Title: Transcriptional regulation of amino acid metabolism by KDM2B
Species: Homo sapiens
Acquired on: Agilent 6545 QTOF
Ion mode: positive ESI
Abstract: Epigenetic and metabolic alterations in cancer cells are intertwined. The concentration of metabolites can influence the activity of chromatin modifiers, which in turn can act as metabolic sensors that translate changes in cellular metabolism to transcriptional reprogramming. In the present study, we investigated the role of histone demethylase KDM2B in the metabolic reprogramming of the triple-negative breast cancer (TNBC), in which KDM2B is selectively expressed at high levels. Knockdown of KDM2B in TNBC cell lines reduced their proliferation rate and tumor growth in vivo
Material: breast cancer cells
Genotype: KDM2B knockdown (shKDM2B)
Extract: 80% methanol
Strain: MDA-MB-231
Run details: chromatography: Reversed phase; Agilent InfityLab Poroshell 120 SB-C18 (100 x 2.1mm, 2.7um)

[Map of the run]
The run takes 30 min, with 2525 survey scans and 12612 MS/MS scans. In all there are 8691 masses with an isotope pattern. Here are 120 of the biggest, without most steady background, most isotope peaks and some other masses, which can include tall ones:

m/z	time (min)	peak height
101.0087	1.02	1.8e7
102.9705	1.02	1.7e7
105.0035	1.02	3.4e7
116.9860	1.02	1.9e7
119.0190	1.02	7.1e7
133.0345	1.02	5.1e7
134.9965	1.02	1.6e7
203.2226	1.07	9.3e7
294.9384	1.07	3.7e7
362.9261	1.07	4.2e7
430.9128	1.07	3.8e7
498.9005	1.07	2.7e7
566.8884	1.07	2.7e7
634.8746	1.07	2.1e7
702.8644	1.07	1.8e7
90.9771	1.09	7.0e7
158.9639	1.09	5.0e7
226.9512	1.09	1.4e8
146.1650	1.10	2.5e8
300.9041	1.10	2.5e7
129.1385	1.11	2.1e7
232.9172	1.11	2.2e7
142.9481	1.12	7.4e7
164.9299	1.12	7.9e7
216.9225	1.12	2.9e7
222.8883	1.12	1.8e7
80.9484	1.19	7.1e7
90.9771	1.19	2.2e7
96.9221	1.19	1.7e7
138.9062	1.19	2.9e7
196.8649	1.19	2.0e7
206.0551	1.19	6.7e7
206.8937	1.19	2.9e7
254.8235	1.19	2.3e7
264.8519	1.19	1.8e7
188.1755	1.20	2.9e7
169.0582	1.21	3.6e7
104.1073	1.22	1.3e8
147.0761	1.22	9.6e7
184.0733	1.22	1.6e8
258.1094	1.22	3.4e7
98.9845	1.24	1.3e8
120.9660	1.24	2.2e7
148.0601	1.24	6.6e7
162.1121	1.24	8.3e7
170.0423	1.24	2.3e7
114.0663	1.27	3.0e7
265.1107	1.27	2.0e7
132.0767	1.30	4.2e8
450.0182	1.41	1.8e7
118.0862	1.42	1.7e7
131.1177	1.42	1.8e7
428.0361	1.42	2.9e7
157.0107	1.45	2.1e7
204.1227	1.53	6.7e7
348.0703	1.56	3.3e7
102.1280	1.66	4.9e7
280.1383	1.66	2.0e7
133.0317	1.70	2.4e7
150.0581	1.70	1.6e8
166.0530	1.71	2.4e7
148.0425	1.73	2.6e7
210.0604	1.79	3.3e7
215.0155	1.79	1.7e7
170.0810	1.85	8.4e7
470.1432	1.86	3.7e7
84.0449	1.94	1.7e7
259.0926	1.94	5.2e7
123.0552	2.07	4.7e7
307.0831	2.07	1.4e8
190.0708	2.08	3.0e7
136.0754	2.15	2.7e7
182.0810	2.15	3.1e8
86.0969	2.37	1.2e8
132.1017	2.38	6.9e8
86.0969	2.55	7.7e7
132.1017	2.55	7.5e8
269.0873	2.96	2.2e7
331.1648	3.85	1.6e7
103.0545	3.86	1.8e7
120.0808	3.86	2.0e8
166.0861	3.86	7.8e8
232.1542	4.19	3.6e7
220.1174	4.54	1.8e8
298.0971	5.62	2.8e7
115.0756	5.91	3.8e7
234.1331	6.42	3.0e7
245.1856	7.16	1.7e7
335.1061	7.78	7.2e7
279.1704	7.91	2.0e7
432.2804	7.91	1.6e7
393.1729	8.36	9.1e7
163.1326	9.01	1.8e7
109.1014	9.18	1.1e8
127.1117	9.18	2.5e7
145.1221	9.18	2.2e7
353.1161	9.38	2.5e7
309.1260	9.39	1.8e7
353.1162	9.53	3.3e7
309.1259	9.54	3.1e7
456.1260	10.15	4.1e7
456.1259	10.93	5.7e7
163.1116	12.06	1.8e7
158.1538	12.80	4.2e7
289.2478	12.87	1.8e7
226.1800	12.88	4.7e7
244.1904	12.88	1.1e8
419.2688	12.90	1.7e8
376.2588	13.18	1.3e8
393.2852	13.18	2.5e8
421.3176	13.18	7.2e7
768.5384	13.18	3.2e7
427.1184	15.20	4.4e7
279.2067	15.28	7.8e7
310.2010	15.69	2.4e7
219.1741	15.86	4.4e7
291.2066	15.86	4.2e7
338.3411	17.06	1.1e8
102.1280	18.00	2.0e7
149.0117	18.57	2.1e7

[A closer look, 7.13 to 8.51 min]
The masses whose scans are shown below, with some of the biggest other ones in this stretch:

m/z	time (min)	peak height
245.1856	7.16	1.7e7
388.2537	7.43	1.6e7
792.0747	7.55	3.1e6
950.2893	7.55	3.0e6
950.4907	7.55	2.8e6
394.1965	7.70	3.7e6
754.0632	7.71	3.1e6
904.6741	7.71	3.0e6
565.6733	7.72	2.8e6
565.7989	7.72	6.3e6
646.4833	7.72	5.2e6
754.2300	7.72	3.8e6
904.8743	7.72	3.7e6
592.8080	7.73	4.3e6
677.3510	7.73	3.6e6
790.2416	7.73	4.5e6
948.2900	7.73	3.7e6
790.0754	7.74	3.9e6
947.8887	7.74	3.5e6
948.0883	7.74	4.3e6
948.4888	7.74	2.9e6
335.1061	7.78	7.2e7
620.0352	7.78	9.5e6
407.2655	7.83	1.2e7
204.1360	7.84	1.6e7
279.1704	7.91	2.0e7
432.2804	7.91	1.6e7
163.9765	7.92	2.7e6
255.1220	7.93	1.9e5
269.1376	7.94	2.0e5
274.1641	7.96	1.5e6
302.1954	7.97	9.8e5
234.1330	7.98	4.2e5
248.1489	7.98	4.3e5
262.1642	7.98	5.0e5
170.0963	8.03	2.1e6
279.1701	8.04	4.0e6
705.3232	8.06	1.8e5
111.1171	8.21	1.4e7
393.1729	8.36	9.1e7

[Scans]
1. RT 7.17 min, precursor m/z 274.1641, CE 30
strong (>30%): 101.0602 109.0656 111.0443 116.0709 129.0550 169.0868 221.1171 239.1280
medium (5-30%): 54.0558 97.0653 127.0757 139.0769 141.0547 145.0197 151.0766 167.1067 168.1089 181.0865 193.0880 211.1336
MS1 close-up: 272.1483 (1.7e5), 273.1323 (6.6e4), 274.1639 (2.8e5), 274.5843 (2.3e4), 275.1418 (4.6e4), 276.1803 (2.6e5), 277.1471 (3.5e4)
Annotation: Best ion formula, uncertain: C13H24NO5+.
Peaks: m/z 239.1280 C13H19O4+ loss of H2O + NH3; m/z 221.1171 C13H17O3+ loss of 2 H2O + NH3; m/z 211.1336 C12H19O3+ loss of CH5NO2; m/z 181.0865 C10H13O3+; m/z 169.0868 C9H13O3+ loss of C4H11NO2; m/z 167.1067 C10H15O2+ loss of C3H9NO3; m/z 141.0547 C7H9O3+ loss of C6H15NO2; m/z 129.0550 C6H9O3+ loss of C7H15NO2; m/z 127.0757 C7H11O2+ loss of C6H13NO3; m/z 111.0443 C6H7O2+ loss of C7H17NO3; m/z 109.0656 C7H9O+ loss of C6H15NO4; m/z 101.0602 C5H9O2+ loss of C8H15NO3; m/z 97.0653 C6H9O+ loss of C7H15NO4

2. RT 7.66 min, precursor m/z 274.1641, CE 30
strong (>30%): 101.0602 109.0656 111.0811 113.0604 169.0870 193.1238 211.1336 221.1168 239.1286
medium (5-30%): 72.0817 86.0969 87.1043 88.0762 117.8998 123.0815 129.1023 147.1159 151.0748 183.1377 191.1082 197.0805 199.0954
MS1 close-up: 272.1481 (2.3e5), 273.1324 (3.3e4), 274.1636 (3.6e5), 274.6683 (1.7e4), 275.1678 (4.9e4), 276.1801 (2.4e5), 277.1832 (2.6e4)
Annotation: C13H24NO5+; most likely C13H20O5 as [M+NH4]+. No structure assigned.
Peaks: m/z 239.1286 C13H19O4+ loss of H2O + NH3; m/z 211.1336 C12H19O3+ loss of CH5NO2; m/z 193.1238 C12H17O2+; m/z 191.1082 C12H15O2+; m/z 183.1377 C11H19O2+ loss of C2H5NO3; m/z 169.0870 C9H13O3+ loss of C4H11NO2; m/z 123.0815 C8H11O+ loss of C5H13NO4; m/z 113.0604 C6H9O2+ loss of C7H15NO3; m/z 111.0811 C7H11O+ loss of C6H13NO4; m/z 109.0656 C7H9O+ loss of C6H15NO4; m/z 101.0602 C5H9O2+ loss of C8H15NO3

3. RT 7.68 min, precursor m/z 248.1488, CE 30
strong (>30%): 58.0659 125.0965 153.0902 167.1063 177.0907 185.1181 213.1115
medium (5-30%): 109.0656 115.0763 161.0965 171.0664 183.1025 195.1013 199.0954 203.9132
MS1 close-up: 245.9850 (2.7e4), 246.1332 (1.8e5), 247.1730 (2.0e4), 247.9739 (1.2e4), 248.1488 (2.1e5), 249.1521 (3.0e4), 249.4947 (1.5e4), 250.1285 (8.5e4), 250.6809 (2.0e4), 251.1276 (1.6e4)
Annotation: Ion formula C11H22NO5+; adduct and structure open.
Peaks: m/z 185.1181 C10H17O3+ loss of CH5NO2; m/z 183.1025 C10H15O3+; m/z 177.0907 C11H13O2+; m/z 171.0664 C8H11O4+; m/z 167.1063 C10H15O2+; m/z 125.0965 C8H13O+ loss of C3H9NO4; m/z 115.0763 C6H11O2+ loss of C5H11NO3; m/z 109.0656 C7H9O+

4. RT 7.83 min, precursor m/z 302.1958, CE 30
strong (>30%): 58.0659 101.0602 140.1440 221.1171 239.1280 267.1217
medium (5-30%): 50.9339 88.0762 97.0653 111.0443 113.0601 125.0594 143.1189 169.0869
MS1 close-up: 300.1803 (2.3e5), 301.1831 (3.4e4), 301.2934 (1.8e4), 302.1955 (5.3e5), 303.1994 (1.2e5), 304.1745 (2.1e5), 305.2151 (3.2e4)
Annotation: Ion formula C15H28NO5+; adduct and structure open.
Peaks: m/z 239.1280 C13H19O4+; m/z 221.1171 C13H17O3+; m/z 169.0869 C9H13O3+ loss of C6H15NO2; m/z 140.1440 C9H18N+ loss of C6H10O5; m/z 125.0594 C7H9O2+ loss of C8H19NO3; m/z 113.0601 C6H9O2+ loss of C9H19NO3; m/z 111.0443 C6H7O2+ loss of C9H21NO3; m/z 101.0602 C5H9O2+; m/z 97.0653 C6H9O+; m/z 88.0762 C4H10NO+; m/z 58.0659 C3H8N+

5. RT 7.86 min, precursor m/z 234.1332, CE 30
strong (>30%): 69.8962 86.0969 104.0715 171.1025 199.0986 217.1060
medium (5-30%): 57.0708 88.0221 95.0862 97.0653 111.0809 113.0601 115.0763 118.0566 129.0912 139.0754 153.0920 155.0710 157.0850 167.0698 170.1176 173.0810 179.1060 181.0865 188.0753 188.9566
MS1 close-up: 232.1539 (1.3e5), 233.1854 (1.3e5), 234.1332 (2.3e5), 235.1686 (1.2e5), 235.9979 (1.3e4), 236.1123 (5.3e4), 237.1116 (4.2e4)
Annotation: Ion formula C10H20NO5+; adduct and structure open.
Peaks: m/z 181.0865 C10H13O3+ loss of 2 H2O + NH3; m/z 173.0810 C8H13O4+ loss of C2H7NO; m/z 171.1025 C9H15O3+ loss of CH5NO2; m/z 170.1176 C9H16NO2+ loss of CH2O2 + H2O; m/z 155.0710 C8H11O3+; m/z 153.0920 C9H13O2+; m/z 139.0754 C8H11O2+; m/z 129.0912 C7H13O2+ loss of C3H7NO3; m/z 115.0763 C6H11O2+ loss of C4H9NO3; m/z 113.0601 C6H9O2+ loss of C4H11NO3; m/z 111.0809 C7H11O+ loss of C3H9NO4; m/z 97.0653 C6H9O+ loss of C4H11NO4; m/z 95.0862 C7H11+ loss of C3H9NO5; m/z 57.0708 C4H9+ loss of C6H11NO5

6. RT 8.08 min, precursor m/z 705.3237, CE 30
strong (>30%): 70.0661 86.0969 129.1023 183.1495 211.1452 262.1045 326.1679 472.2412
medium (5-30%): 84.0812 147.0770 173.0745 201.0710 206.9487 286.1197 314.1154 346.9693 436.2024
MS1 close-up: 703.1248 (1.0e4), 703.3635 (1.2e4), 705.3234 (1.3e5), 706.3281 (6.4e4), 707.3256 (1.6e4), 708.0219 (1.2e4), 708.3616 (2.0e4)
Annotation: Small ions: 147.0770 C5H11N2O3+, 129.1023 C6H13N2O+, 86.0969 C5H12N+, 84.0812 C5H10N+.

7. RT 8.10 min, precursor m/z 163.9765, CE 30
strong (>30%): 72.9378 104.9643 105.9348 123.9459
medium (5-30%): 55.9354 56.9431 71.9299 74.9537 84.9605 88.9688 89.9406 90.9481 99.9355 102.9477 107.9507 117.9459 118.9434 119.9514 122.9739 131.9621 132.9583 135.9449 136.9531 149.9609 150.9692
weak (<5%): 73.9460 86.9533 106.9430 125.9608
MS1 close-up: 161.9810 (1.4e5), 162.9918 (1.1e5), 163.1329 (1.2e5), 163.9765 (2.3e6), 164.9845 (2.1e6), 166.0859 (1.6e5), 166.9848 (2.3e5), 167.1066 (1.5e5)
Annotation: Reads as inorganic or metal-containing ion.

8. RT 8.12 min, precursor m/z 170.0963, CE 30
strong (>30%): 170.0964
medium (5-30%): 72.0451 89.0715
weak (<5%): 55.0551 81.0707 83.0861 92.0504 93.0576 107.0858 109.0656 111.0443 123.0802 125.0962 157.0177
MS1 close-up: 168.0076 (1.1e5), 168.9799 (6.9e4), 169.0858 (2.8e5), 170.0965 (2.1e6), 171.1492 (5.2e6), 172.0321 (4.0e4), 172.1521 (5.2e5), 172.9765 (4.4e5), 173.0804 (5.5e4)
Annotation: Ion formula C12H12N+; adduct and structure open.

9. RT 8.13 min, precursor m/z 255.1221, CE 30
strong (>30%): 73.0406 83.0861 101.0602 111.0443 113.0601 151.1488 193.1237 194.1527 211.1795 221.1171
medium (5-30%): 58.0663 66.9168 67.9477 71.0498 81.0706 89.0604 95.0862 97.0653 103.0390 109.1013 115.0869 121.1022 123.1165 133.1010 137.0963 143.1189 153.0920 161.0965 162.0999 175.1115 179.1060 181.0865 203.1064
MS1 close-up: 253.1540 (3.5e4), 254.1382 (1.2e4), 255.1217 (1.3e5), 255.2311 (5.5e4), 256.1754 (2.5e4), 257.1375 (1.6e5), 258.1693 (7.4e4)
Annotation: C13H19O5+; most likely C13H18O5 as [M+H]+. No structure assigned. A better scan would help confirm this.
Peaks: m/z 193.1237 C12H17O2+ loss of CH2O3; m/z 181.0865 C10H13O3+ loss of C3H6O2; m/z 175.1115 C12H15O+ loss of CH4O4; m/z 161.0965 C11H13O+ loss of C2H6O4; m/z 153.0920 C9H13O2+ loss of C4H6O3; m/z 137.0963 C9H13O+ loss of C4H6O4; m/z 133.1010 C10H13+ loss of C3H6O5; m/z 123.1165 C9H15+ loss of C4H4O5; m/z 121.1022 C9H13+ loss of C4H6O5; m/z 113.0601 C6H9O2+ loss of C7H10O3; m/z 111.0443 C6H7O2+ loss of C7H12O3; m/z 109.1013 C8H13+ loss of C5H6O5; m/z 103.0390 C4H7O3+ loss of C9H12O2; m/z 101.0602 C5H9O2+ loss of C8H10O3; m/z 97.0653 C6H9O+ loss of C7H10O4; m/z 95.0862 C7H11+ loss of C6H8O5; m/z 89.0604 C4H9O2+ loss of C9H10O3; m/z 83.0861 C6H11+ loss of C7H8O5; m/z 81.0706 C6H9+ loss of C7H10O5; m/z 71.0498 C4H7O+ loss of C9H12O4
Ranked candidates for C13H18O5 [M+H]+: CC(=O)C(CC(=O)O)C1=C(O)CC(C)(C)CC1=O 10%; other 90%

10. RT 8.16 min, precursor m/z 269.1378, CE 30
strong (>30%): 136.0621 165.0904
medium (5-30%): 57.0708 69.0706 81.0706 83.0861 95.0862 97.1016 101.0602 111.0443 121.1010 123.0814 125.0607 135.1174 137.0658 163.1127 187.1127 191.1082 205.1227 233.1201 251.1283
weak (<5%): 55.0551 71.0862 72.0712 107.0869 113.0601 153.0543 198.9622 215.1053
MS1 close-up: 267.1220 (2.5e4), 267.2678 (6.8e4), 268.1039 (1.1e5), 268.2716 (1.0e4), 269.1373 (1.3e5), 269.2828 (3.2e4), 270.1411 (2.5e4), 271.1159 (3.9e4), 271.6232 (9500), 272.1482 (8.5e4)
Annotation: Best ion formula, uncertain: C14H21O5+. The call may need more than this one scan.

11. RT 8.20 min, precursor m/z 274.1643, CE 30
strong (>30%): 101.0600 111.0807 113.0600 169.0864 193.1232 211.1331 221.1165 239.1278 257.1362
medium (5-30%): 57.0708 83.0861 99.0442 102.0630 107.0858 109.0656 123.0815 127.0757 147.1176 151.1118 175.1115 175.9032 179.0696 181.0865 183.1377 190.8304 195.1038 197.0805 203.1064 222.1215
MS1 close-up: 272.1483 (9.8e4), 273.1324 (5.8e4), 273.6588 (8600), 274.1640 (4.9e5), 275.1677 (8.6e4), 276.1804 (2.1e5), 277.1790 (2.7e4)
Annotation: C13H24NO5+; most likely C13H20O5 as [M+NH4]+. No structure assigned.
Peaks: m/z 239.1278 C13H19O4+ loss of H2O + NH3; m/z 211.1331 C12H19O3+ loss of CH5NO2; m/z 193.1232 C12H17O2+; m/z 183.1377 C11H19O2+ loss of C2H5NO3; m/z 181.0865 C10H13O3+; m/z 175.1115 C12H15O+; m/z 169.0864 C9H13O3+ loss of C4H11NO2; m/z 151.1118 C10H15O+ loss of C3H9NO4; m/z 147.1176 C11H15+; m/z 127.0757 C7H11O2+ loss of C6H13NO3; m/z 123.0815 C8H11O+ loss of C5H13NO4; m/z 113.0600 C6H9O2+ loss of C7H15NO3; m/z 111.0807 C7H11O+ loss of C6H13NO4; m/z 109.0656 C7H9O+ loss of C6H15NO4; m/z 107.0858 C8H11+ loss of C5H13NO5; m/z 101.0600 C5H9O2+ loss of C8H15NO3; m/z 99.0442 C5H7O2+ loss of C8H17NO3; m/z 83.0861 C6H11+ loss of C7H13NO5; m/z 57.0708 C4H9+
Ranked candidates for C13H20O5 [M+NH4]+: CC1CC(C)(C2OC(=O)C(C)C(O)C2C)OC1=O 37%; CC(=O)C1(C)CC2(O)CC(C)(C(C)=O)OC2(C)O1 8%; other 55%

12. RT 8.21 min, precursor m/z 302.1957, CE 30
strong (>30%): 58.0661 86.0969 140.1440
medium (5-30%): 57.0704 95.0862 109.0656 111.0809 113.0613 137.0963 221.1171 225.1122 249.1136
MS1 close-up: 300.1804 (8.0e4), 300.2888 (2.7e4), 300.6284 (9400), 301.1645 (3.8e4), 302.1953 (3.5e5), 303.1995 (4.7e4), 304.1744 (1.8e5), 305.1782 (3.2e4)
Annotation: Ion formula C15H28NO5+; adduct and structure open.
Peaks: m/z 225.1122 C12H17O4+; m/z 221.1171 C13H17O3+; m/z 140.1440 C9H18N+ loss of C6H10O5; m/z 137.0963 C9H13O+ loss of C6H15NO4; m/z 111.0809 C7H11O+ loss of C8H17NO4; m/z 109.0656 C7H9O+ loss of C8H19NO4; m/z 95.0862 C7H11+; m/z 86.0969 C5H12N+; m/z 58.0661 C3H8N+; m/z 57.0704 C4H9+

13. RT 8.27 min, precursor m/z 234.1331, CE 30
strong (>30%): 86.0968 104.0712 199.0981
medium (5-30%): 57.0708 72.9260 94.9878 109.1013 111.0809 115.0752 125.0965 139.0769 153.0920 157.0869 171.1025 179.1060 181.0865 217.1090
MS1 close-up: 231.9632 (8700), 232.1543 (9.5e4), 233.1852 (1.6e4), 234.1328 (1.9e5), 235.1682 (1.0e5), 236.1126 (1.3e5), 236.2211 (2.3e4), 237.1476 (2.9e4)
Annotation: Ion formula C10H20NO5+; adduct and structure open.
Peaks: m/z 199.0981 C10H15O4+ loss of H2O + NH3; m/z 181.0865 C10H13O3+ loss of 2 H2O + NH3; m/z 171.1025 C9H15O3+ loss of CH5NO2; m/z 157.0869 C8H13O3+ loss of C2H7NO2; m/z 153.0920 C9H13O2+; m/z 125.0965 C8H13O+ loss of C2H7NO4; m/z 115.0752 C6H11O2+ loss of C4H9NO3; m/z 111.0809 C7H11O+ loss of C3H9NO4; m/z 109.1013 C8H13+ loss of C2H7NO5; m/z 57.0708 C4H9+ loss of C6H11NO5

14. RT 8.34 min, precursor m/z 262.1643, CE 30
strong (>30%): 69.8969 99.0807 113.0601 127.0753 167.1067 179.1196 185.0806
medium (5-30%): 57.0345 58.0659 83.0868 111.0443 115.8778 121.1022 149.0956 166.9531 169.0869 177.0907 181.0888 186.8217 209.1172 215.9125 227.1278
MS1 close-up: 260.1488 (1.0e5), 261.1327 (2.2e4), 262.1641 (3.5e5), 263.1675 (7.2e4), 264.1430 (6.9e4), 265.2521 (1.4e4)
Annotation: C12H24NO5+; most likely C12H20O5 as [M+NH4]+. No structure assigned.
Peaks: m/z 227.1278 C12H19O4+ loss of H2O + NH3; m/z 209.1172 C12H17O3+ loss of 2 H2O + NH3; m/z 185.0806 C9H13O4+; m/z 177.0907 C11H13O2+; m/z 169.0869 C9H13O3+; m/z 167.1067 C10H15O2+; m/z 127.0753 C7H11O2+ loss of C5H13NO3; m/z 121.1022 C9H13+; m/z 113.0601 C6H9O2+ loss of C6H15NO3; m/z 111.0443 C6H7O2+; m/z 99.0807 C6H11O+ loss of C6H13NO4; m/z 83.0868 C6H11+ loss of C6H13NO5; m/z 57.0345 C3H5O+

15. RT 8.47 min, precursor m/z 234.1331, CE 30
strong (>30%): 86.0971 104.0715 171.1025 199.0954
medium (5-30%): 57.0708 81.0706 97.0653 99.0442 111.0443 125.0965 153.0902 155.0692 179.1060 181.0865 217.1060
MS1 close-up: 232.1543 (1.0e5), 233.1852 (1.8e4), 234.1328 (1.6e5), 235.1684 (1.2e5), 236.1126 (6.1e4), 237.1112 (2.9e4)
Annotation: Ion formula C10H20NO5+; adduct and structure open.
Peaks: m/z 181.0865 C10H13O3+ loss of 2 H2O + NH3; m/z 171.1025 C9H15O3+ loss of CH5NO2; m/z 125.0965 C8H13O+ loss of C2H7NO4; m/z 111.0443 C6H7O2+; m/z 99.0442 C5H7O2+ loss of C5H13NO3; m/z 97.0653 C6H9O+ loss of C4H11NO4; m/z 81.0706 C6H9+ loss of C4H11NO5; m/z 57.0708 C4H9+ loss of C6H11NO5

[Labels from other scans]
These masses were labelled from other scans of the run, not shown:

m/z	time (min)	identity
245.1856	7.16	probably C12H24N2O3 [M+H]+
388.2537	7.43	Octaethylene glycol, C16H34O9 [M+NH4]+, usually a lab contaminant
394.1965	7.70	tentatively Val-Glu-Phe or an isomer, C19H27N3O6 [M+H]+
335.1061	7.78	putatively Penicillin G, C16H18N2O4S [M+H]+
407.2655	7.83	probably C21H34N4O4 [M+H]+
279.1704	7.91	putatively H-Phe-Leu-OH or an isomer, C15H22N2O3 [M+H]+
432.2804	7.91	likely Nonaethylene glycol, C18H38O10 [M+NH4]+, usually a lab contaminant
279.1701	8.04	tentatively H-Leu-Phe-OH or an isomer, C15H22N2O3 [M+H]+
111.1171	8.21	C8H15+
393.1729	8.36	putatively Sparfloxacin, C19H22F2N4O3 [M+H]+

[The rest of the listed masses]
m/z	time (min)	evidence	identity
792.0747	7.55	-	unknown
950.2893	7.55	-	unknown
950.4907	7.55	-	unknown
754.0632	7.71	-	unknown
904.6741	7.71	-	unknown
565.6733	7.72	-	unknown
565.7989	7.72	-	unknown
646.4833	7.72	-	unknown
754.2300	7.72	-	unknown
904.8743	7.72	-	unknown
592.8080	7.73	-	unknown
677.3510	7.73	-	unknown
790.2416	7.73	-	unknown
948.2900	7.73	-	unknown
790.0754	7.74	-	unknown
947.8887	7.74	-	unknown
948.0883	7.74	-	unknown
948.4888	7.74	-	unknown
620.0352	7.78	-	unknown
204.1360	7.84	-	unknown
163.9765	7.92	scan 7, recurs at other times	probably an inorganic or metal-containing ion (perhaps background, or a peak's tail)
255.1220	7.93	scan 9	probably C13H18O5 [M+H]+
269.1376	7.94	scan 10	tentatively C14H21O5+
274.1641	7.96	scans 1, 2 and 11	probably C13H20O5 [M+NH4]+
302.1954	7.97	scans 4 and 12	C15H28NO5+
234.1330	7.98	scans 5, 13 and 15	C10H20NO5+
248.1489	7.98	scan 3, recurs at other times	C11H22NO5+ (perhaps background, or a peak's tail)
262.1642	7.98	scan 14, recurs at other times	probably C12H20O5 [M+NH4]+ (perhaps background, or a peak's tail)
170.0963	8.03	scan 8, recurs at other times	probably C12H12N+ (perhaps background, or a peak's tail)
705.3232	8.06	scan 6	unknown